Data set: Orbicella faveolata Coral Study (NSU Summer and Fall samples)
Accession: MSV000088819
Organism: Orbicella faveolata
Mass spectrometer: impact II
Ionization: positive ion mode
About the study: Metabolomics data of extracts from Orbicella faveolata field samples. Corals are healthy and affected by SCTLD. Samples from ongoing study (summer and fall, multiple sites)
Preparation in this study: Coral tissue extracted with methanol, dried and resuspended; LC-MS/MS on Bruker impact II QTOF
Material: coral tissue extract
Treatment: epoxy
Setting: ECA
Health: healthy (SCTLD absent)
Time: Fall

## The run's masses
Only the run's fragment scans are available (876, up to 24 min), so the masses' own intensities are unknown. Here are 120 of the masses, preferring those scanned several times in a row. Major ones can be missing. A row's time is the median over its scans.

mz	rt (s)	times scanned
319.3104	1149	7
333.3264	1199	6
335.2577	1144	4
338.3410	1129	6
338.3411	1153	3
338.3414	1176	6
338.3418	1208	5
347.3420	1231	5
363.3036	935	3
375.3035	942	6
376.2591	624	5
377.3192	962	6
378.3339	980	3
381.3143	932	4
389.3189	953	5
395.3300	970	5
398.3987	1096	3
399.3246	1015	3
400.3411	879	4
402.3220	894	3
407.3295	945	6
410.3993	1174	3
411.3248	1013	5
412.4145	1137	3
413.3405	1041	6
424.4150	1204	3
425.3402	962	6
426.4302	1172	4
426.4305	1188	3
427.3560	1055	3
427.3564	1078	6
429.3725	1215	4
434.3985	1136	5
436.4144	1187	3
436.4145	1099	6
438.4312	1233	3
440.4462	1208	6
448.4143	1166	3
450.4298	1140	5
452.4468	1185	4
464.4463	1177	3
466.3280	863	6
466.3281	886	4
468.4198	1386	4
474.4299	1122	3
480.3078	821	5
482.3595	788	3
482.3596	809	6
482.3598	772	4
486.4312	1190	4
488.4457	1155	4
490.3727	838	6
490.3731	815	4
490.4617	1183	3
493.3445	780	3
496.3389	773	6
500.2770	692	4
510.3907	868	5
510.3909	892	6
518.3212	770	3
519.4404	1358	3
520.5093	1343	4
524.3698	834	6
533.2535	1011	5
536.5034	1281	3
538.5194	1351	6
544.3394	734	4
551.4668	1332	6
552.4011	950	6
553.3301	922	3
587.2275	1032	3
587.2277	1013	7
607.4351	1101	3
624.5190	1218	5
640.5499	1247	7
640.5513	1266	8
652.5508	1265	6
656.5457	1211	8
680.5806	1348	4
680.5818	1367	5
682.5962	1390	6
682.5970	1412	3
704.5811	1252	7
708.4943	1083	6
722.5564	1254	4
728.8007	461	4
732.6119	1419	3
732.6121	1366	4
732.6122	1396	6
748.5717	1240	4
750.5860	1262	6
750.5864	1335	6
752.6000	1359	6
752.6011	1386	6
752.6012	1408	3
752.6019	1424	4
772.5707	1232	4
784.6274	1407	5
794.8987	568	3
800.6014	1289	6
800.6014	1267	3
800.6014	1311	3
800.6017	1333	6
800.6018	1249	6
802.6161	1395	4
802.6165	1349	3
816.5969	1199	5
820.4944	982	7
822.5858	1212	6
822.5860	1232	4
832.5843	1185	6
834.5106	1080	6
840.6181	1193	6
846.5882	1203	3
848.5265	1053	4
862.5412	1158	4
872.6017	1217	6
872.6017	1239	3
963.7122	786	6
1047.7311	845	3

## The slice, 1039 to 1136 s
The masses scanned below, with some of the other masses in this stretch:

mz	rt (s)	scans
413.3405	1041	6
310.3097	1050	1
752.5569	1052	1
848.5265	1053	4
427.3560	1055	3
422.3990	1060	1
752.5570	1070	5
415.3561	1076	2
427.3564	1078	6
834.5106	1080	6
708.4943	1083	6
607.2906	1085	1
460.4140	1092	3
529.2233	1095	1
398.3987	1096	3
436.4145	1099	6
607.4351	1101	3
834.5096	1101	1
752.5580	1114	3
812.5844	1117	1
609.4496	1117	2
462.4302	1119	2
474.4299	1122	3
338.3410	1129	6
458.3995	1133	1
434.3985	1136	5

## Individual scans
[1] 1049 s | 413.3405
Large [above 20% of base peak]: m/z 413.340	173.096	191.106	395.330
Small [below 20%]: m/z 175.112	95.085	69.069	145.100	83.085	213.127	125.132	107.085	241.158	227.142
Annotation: C28H45O2+; most likely C28H44O2 as [M+H]+. No structure assigned. Estimated probability 0.97. Class: Steroids and steroid derivatives.
Peak formulas, by exact mass:
- 413.340 C28H45O2+ (precursor)
- 395.330 C28H43O+ (H2O lost)
- 241.158 C17H21O+
- 227.142 C16H19O+
- 213.127 C15H17O+
- 191.106 C12H15O2+
- 175.112 C12H15O+
- 173.096 C12H13O+
- 145.100 C11H13+
- 125.132 C9H17+
- 107.085 C8H11+
- 95.085 C7H11+
- 83.085 C6H11+
- 69.069 C5H9+
Candidates for C28H44O2 [M+H]+, with the chance of each:
- CC(C)C(C)CCC(C)C1CCC2C3=C(CCC21C)C1(C)CCC(O)CC1=CC3=O (in silico): 20%
- not listed: 80%

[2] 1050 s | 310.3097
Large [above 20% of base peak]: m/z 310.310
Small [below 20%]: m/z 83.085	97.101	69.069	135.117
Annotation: Ion formula C20H40NO+; adduct and structure open. Estimated probability 0.99.
Peak formulas, by exact mass:
- 310.310 C20H40NO+ (precursor)
- 97.101 C7H13+
- 83.085 C6H11+
- 69.069 C5H9+

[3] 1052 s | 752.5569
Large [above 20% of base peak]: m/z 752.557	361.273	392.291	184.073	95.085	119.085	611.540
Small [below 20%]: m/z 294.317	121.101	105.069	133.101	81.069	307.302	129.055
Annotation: Ion formula C43H79NO7P+; adduct and structure open. Estimated probability 1.00. Class: Glycerophospholipids.
Peak formulas, by exact mass:
- 752.557 C43H79NO7P+ (precursor)
- 392.291 C20H43NO4P+
- 361.273 C23H37O3+
- 184.073 C5H15NO4P+
- 133.101 C10H13+
- 129.055 C6H9O3+
- 121.101 C9H13+
- 119.085 C9H11+
- 105.069 C8H9+
- 95.085 C7H11+
- 81.069 C6H9+

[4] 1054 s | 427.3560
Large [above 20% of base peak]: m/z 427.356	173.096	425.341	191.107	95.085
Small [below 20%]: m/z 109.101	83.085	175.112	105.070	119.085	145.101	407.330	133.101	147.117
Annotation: Ion formula C29H47O2+; adduct and structure open. Estimated probability 1.00.
Peak formulas, by exact mass:
- 427.356 C29H47O2+ (precursor)
- 191.107 C12H15O2+
- 175.112 C12H15O+
- 173.096 C12H13O+
- 147.117 C11H15+
- 145.101 C11H13+
- 133.101 C10H13+
- 119.085 C9H11+
- 109.101 C8H13+
- 105.070 C8H9+
- 95.085 C7H11+
- 83.085 C6H11+

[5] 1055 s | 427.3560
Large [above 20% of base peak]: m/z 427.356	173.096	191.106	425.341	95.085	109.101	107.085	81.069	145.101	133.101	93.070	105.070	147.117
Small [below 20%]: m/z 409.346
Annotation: Ion formula C29H47O2+; adduct and structure open. Estimated probability 1.00. Class: Steroids and steroid derivatives.
Peak formulas, by exact mass:
- 427.356 C29H47O2+ (precursor)
- 409.346 C29H45O+ (H2O lost)
- 191.106 C12H15O2+
- 173.096 C12H13O+
- 147.117 C11H15+
- 145.101 C11H13+
- 133.101 C10H13+
- 109.101 C8H13+
- 107.085 C8H11+
- 105.070 C8H9+
- 95.085 C7H11+
- 93.070 C7H9+
- 81.069 C6H9+

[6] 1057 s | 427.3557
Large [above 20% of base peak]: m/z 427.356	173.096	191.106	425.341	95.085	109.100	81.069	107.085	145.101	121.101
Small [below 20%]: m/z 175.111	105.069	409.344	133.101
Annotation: Ion formula C29H47O2+; adduct and structure open. Estimated probability 1.00. Class: Steroids and steroid derivatives.
Peak formulas, by exact mass:
- 427.356 C29H47O2+ (precursor)
- 409.344 C29H45O+ (H2O lost)
- 191.106 C12H15O2+
- 175.111 C12H15O+
- 173.096 C12H13O+
- 145.101 C11H13+
- 133.101 C10H13+
- 121.101 C9H13+
- 109.100 C8H13+
- 107.085 C8H11+
- 105.069 C8H9+
- 95.085 C7H11+
- 81.069 C6H9+
Candidates for C29H46O2 [M+H]+, with the chance of each:
- CCC(CCC(C)C1CCC2C3=C(CCC21C)C1(C)CCC(O)CC1=CC3=O)C(C)C: 11%
- CCC(CCC(C)C1CCC2C3=CC(=O)C4(O)CC=CCC4(C)C3CCC21C)C(C)C: 6%
- Stigmast-4-ene-3,6-dione, CCC(CCC(C)C1CCC2C3CC(=O)C4=CC(=O)CCC4(C)C3CCC12C)C(C)C: 6%
- not listed: 77%

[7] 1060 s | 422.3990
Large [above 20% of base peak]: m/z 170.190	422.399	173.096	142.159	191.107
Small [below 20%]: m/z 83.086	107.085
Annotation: Formula candidates: C27H52NO2+ 0.77. Assuming C27H52NO2+: fragments: 170.190 C11H24N+, 142.159 C9H20N+, 107.085 C8H11+, 83.086 C6H11+.

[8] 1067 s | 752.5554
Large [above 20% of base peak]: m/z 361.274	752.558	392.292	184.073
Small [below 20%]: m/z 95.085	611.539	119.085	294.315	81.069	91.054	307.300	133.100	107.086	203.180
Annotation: Ion formula C43H79NO7P+; adduct and structure open. Estimated probability 1.00. Class: Glycerophospholipids.
Peak formulas, by exact mass:
- 752.558 C43H79NO7P+ (precursor)
- 611.539 C41H71O3+
- 392.292 C20H43NO4P+
- 361.274 C23H37O3+
- 294.315 C20H40N+
- 203.180 C15H23+
- 184.073 C5H15NO4P+
- 133.100 C10H13+
- 119.085 C9H11+
- 107.086 C8H11+
- 95.085 C7H11+
- 91.054 C7H7+
- 81.069 C6H9+

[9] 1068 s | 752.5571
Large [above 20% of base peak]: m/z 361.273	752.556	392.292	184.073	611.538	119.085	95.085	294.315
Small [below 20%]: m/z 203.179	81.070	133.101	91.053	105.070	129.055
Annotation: Ion formula C43H79NO7P+; adduct and structure open. Estimated probability 1.00. Class: Glycerophospholipids.
Peak formulas, by exact mass:
- 752.556 C43H79NO7P+ (precursor)
- 611.538 C41H71O3+
- 392.292 C20H43NO4P+
- 361.273 C23H37O3+
- 294.315 C20H40N+
- 203.179 C15H23+
- 184.073 C5H15NO4P+
- 133.101 C10H13+
- 129.055 C6H9O3+
- 119.085 C9H11+
- 105.070 C8H9+
- 95.085 C7H11+
- 91.053 C7H7+
- 81.070 C6H9+

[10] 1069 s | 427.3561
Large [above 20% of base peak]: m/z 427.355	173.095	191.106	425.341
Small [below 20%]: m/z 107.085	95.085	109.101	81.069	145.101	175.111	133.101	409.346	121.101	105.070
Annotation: Ion formula C29H47O2+; adduct and structure open. Estimated probability 1.00. Class: Steroids and steroid derivatives.
Peak formulas, by exact mass:
- 427.355 C29H47O2+ (precursor)
- 409.346 C29H45O+ (H2O lost)
- 191.106 C12H15O2+
- 175.111 C12H15O+
- 173.095 C12H13O+
- 145.101 C11H13+
- 133.101 C10H13+
- 121.101 C9H13+
- 109.101 C8H13+
- 107.085 C8H11+
- 105.070 C8H9+
- 95.085 C7H11+
- 81.069 C6H9+

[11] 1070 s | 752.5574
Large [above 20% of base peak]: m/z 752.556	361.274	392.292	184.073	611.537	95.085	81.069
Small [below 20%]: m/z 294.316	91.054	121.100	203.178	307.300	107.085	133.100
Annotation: Ion formula C43H79NO7P+; adduct and structure open. Estimated probability 1.00.
Peak formulas, by exact mass:
- 752.556 C43H79NO7P+ (precursor)
- 611.537 C41H71O3+
- 392.292 C20H43NO4P+
- 361.274 C23H37O3+
- 307.300 C21H39O+
- 294.316 C20H40N+
- 203.178 C15H23+
- 184.073 C5H15NO4P+
- 133.100 C10H13+
- 107.085 C8H11+
- 95.085 C7H11+
- 91.054 C7H7+
- 81.069 C6H9+

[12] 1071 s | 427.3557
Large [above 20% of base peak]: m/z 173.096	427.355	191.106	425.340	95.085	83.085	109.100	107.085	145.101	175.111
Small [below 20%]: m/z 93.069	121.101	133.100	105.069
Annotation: Ion formula C29H47O2+; adduct and structure open. Estimated probability 1.00. Class: Steroids and steroid derivatives.
Peak formulas, by exact mass:
- 427.355 C29H47O2+ (precursor)
- 191.106 C12H15O2+
- 175.111 C12H15O+
- 173.096 C12H13O+
- 145.101 C11H13+
- 133.100 C10H13+
- 121.101 C9H13+
- 109.100 C8H13+
- 107.085 C8H11+
- 105.069 C8H9+
- 95.085 C7H11+
- 93.069 C7H9+
- 83.085 C6H11+
Candidates for C29H46O2 [M+H]+, with the chance of each:
- CCC(CCC(C)C1CCC2C3=C(CCC21C)C1(C)CCC(O)CC1=CC3=O)C(C)C: 11%
- CCC(CCC(C)C1CCC2C3=CC(=O)C4(O)CC=CCC4(C)C3CCC21C)C(C)C: 6%
- Stigmast-4-ene-3,6-dione, CCC(CCC(C)C1CCC2C3CC(=O)C4=CC(=O)CCC4(C)C3CCC12C)C(C)C: 6%
- not listed: 77%

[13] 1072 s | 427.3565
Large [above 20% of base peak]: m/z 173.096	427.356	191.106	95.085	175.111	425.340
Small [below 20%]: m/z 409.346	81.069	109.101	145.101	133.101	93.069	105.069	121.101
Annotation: Ion formula C29H47O2+; adduct and structure open. Estimated probability 1.00. Class: Steroids and steroid derivatives.
Peak formulas, by exact mass:
- 427.356 C29H47O2+ (precursor)
- 409.346 C29H45O+ (H2O lost)
- 191.106 C12H15O2+
- 175.111 C12H15O+
- 173.096 C12H13O+
- 145.101 C11H13+
- 133.101 C10H13+
- 121.101 C9H13+
- 109.101 C8H13+
- 105.069 C8H9+
- 95.085 C7H11+
- 93.069 C7H9+
- 81.069 C6H9+

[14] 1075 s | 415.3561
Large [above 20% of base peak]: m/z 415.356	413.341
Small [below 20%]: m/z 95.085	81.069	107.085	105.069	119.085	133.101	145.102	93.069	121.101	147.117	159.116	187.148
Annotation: Ion formula C28H47O2+; adduct and structure open. Estimated probability 1.00.
Peak formulas, by exact mass:
- 415.356 C28H47O2+ (precursor)
- 187.148 C14H19+
- 159.116 C12H15+
- 147.117 C11H15+
- 145.102 C11H13+
- 133.101 C10H13+
- 121.101 C9H13+
- 119.085 C9H11+
- 107.085 C8H11+
- 105.069 C8H9+
- 95.085 C7H11+
- 93.069 C7H9+
- 81.069 C6H9+

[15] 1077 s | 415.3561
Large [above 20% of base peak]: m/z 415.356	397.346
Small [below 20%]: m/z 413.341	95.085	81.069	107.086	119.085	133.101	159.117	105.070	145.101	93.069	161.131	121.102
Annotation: Ion formula C28H47O2+; adduct and structure open. Estimated probability 1.00.
Peak formulas, by exact mass:
- 415.356 C28H47O2+ (precursor)
- 397.346 C28H45O+ (H2O lost)
- 161.131 C12H17+
- 159.117 C12H15+
- 145.101 C11H13+
- 133.101 C10H13+
- 121.102 C9H13+
- 119.085 C9H11+
- 107.086 C8H11+
- 105.070 C8H9+
- 95.085 C7H11+
- 93.069 C7H9+
- 81.069 C6H9+

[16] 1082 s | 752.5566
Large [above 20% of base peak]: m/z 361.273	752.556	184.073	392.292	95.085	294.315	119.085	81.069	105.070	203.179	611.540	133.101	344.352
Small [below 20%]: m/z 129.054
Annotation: Ion formula C43H79NO7P+; adduct and structure open. Estimated probability 1.00. Class: Glycerophospholipids.
Peak formulas, by exact mass:
- 752.556 C43H79NO7P+ (precursor)
- 611.540 C41H71O3+
- 392.292 C20H43NO4P+
- 361.273 C23H37O3+
- 344.352 C21H46NO2+
- 294.315 C20H40N+
- 203.179 C15H23+
- 184.073 C5H15NO4P+
- 133.101 C10H13+
- 129.054 C6H9O3+
- 119.085 C9H11+
- 105.070 C8H9+
- 95.085 C7H11+
- 81.069 C6H9+

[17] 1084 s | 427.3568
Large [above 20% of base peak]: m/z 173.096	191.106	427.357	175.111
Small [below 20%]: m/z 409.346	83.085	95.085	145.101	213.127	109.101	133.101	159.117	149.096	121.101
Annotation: C29H47O2+; most likely C29H46O2 as [M+H]+. No structure assigned. Estimated probability 0.95. Class: Steroids and steroid derivatives.
Peak formulas, by exact mass:
- 427.357 C29H47O2+ (precursor)
- 409.346 C29H45O+ (H2O lost)
- 213.127 C15H17O+
- 191.106 C12H15O2+
- 175.111 C12H15O+
- 173.096 C12H13O+
- 145.101 C11H13+
- 109.101 C8H13+
- 95.085 C7H11+
- 83.085 C6H11+
Candidates for C29H46O2 [M+H]+, with the chance of each:
- CCC(CCC(C)C1CCC2C3=C(CCC21C)C1(C)CCC(O)CC1=CC3=O)C(C)C: 31%
- not listed: 69%

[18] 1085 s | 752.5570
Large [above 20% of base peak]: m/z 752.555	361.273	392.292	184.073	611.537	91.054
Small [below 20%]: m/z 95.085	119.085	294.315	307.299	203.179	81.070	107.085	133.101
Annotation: Ion formula C43H79NO7P+; adduct and structure open. Estimated probability 1.00. Class: Glycerophospholipids.
Peak formulas, by exact mass:
- 752.555 C43H79NO7P+ (precursor)
- 611.537 C41H71O3+
- 392.292 C20H43NO4P+
- 361.273 C23H37O3+
- 307.299 C21H39O+
- 294.315 C20H40N+
- 203.179 C15H23+
- 184.073 C5H15NO4P+
- 133.101 C10H13+
- 119.085 C9H11+
- 107.085 C8H11+
- 95.085 C7H11+
- 91.054 C7H7+
- 81.070 C6H9+

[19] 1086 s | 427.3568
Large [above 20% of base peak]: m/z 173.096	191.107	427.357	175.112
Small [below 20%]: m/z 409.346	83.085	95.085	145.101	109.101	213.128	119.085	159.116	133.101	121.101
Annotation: C29H47O2+; most likely C29H46O2 as [M+H]+. No structure assigned. Estimated probability 0.95.
Peak formulas, by exact mass:
- 427.357 C29H47O2+ (precursor)
- 409.346 C29H45O+ (H2O lost)
- 213.128 C15H17O+
- 191.107 C12H15O2+
- 175.112 C12H15O+
- 173.096 C12H13O+
- 145.101 C11H13+
- 109.101 C8H13+
- 95.085 C7H11+
- 83.085 C6H11+
Candidates for C29H46O2 [M+H]+, with the chance of each:
- CCC(CCC(C)C1CCC2C3=C(CCC21C)C1(C)CCC(O)CC1=CC3=O)C(C)C: 31%
- not listed: 69%

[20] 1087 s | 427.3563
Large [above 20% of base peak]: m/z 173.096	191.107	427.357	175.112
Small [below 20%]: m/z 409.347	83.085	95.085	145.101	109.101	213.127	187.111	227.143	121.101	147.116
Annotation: C29H47O2+; most likely C29H46O2 as [M+H]+. No structure assigned. Estimated probability 0.95. Class: Steroids and steroid derivatives.
Peak formulas, by exact mass:
- 427.357 C29H47O2+ (precursor)
- 227.143 C16H19O+
- 213.127 C15H17O+
- 191.107 C12H15O2+
- 187.111 C13H15O+
- 175.112 C12H15O+
- 173.096 C12H13O+
- 145.101 C11H13+
- 121.101 C9H13+
- 109.101 C8H13+
- 95.085 C7H11+
- 83.085 C6H11+
Candidates for C29H46O2 [M+H]+, with the chance of each:
- CCC(CCC(C)C1CCC2C3=C(CCC21C)C1(C)CCC(O)CC1=CC3=O)C(C)C: 31%
- not listed: 69%

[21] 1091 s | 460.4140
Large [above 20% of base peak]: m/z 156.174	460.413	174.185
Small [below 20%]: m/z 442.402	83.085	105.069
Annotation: Ion formula probably C30H54NO2+. Estimated probability 0.58.
Peak formulas, by exact mass:
- 460.413 C30H54NO2+ (precursor)
- 442.402 C30H52NO+ (H2O lost)
- 174.185 C10H24NO+
- 156.174 C10H22N+
- 105.069 C8H9+
- 83.085 C6H11+

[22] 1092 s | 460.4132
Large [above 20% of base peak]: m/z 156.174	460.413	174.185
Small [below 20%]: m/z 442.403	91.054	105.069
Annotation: Ion formula probably C30H54NO2+. Estimated probability 0.58.
Peak formulas, by exact mass:
- 460.413 C30H54NO2+ (precursor)
- 442.403 C30H52NO+ (H2O lost)
- 174.185 C10H24NO+
- 156.174 C10H22N+
- 91.054 C7H7+

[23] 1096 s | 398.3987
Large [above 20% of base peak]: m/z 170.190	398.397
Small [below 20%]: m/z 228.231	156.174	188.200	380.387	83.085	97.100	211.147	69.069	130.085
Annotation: C25H52NO2+; most likely C25H51NO2 as [M+H]+. No structure assigned. Estimated probability 0.79.
Peak formulas, by exact mass:
- 398.397 C25H52NO2+ (precursor)
- 380.387 C25H50NO+ (H2O lost)
- 228.231 C14H30NO+
- 188.200 C11H26NO+
- 170.190 C11H24N+
- 156.174 C10H22N+
- 97.100 C7H13+
- 83.085 C6H11+

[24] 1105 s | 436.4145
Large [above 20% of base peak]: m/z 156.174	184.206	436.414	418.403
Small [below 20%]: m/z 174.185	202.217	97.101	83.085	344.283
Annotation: Ion formula C28H54NO2+; adduct and structure open. Estimated probability 0.99.
Peak formulas, by exact mass:
- 436.414 C28H54NO2+ (precursor)
- 418.403 C28H52NO+ (H2O lost)
- 202.217 C12H28NO+
- 184.206 C12H26N+
- 174.185 C10H24NO+
- 156.174 C10H22N+
- 97.101 C7H13+
- 83.085 C6H11+

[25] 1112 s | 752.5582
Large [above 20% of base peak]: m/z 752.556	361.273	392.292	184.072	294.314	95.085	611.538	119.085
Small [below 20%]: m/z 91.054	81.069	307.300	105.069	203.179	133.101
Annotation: Ion formula C43H79NO7P+; adduct and structure open. Estimated probability 1.00.
Peak formulas, by exact mass:
- 752.556 C43H79NO7P+ (precursor)
- 611.538 C41H71O3+
- 392.292 C20H43NO4P+
- 361.273 C23H37O3+
- 294.314 C20H40N+
- 203.179 C15H23+
- 184.072 C5H15NO4P+
- 133.101 C10H13+
- 119.085 C9H11+
- 105.069 C8H9+
- 95.085 C7H11+
- 91.054 C7H7+
- 81.069 C6H9+

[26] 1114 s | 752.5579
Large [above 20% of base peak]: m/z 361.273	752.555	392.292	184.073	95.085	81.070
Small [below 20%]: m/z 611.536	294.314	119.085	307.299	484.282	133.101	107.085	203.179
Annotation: Ion formula C43H79NO7P+; adduct and structure open. Estimated probability 1.00. Class: Glycerophospholipids.
Peak formulas, by exact mass:
- 752.555 C43H79NO7P+ (precursor)
- 611.536 C41H71O3+
- 484.282 C25H43NO6P+
- 392.292 C20H43NO4P+
- 361.273 C23H37O3+
- 307.299 C21H39O+
- 294.314 C20H40N+
- 203.179 C15H23+
- 184.073 C5H15NO4P+
- 133.101 C10H13+
- 119.085 C9H11+
- 107.085 C8H11+
- 95.085 C7H11+
- 81.070 C6H9+

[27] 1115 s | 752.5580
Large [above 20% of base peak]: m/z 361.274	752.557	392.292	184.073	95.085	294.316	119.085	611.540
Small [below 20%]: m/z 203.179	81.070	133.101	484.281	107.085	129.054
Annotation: Ion formula C43H79NO7P+; adduct and structure open. Estimated probability 1.00. Class: Glycerophospholipids.
Peak formulas, by exact mass:
- 752.557 C43H79NO7P+ (precursor)
- 611.540 C41H71O3+
- 484.281 C25H43NO6P+
- 392.292 C20H43NO4P+
- 294.316 C20H40N+
- 203.179 C15H23+
- 184.073 C5H15NO4P+
- 133.101 C10H13+
- 129.054 C6H9O3+
- 119.085 C9H11+
- 107.085 C8H11+
- 95.085 C7H11+
- 81.070 C6H9+

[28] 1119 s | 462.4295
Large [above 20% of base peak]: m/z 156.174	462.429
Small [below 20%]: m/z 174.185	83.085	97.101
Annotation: Ion formula probably C30H56NO2+. Estimated probability 0.88.
Peak formulas, by exact mass:
- 462.429 C30H56NO2+ (precursor)
- 174.185 C10H24NO+
- 156.174 C10H22N+
- 97.101 C7H13+
- 83.085 C6H11+

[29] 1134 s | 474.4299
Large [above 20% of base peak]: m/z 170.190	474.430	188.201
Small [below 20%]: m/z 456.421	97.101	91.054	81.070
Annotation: Formula candidates: C31H56NO2+ 0.86. Top candidate: [M+H]+ of C31H55NO2. Assuming C31H56NO2+: fragment formulas: 188.201 C11H26NO+, 170.190 C11H24N+, 97.101 C7H13+, 91.054 C7H7+.

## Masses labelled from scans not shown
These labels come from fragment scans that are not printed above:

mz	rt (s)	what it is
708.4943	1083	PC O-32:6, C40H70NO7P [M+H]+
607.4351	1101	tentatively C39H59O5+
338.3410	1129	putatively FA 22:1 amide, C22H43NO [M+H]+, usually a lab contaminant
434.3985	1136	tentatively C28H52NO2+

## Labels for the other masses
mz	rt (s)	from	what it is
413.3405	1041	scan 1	probably C28H44O2 [M+H]+
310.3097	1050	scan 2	C20H40NO+
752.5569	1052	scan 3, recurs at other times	C43H79NO7P+ (perhaps background, or a peak's tail)
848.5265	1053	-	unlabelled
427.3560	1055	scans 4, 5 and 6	C29H47O2+
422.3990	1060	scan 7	unlabelled
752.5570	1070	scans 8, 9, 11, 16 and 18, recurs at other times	C43H79NO7P+ (perhaps background, or a peak's tail)
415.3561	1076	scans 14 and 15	C28H47O2+
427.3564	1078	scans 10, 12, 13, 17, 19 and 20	probably C29H46O2 [M+H]+
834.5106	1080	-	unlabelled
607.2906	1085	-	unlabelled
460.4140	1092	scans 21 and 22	tentatively C30H54NO2+
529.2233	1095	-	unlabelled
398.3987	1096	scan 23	probably C25H51NO2 [M+H]+
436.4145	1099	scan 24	C28H54NO2+
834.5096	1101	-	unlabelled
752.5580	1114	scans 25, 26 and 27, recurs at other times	C43H79NO7P+ (perhaps background, or a peak's tail)
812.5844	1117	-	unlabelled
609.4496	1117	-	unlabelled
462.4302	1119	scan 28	tentatively C30H56NO2+
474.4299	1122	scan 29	unlabelled
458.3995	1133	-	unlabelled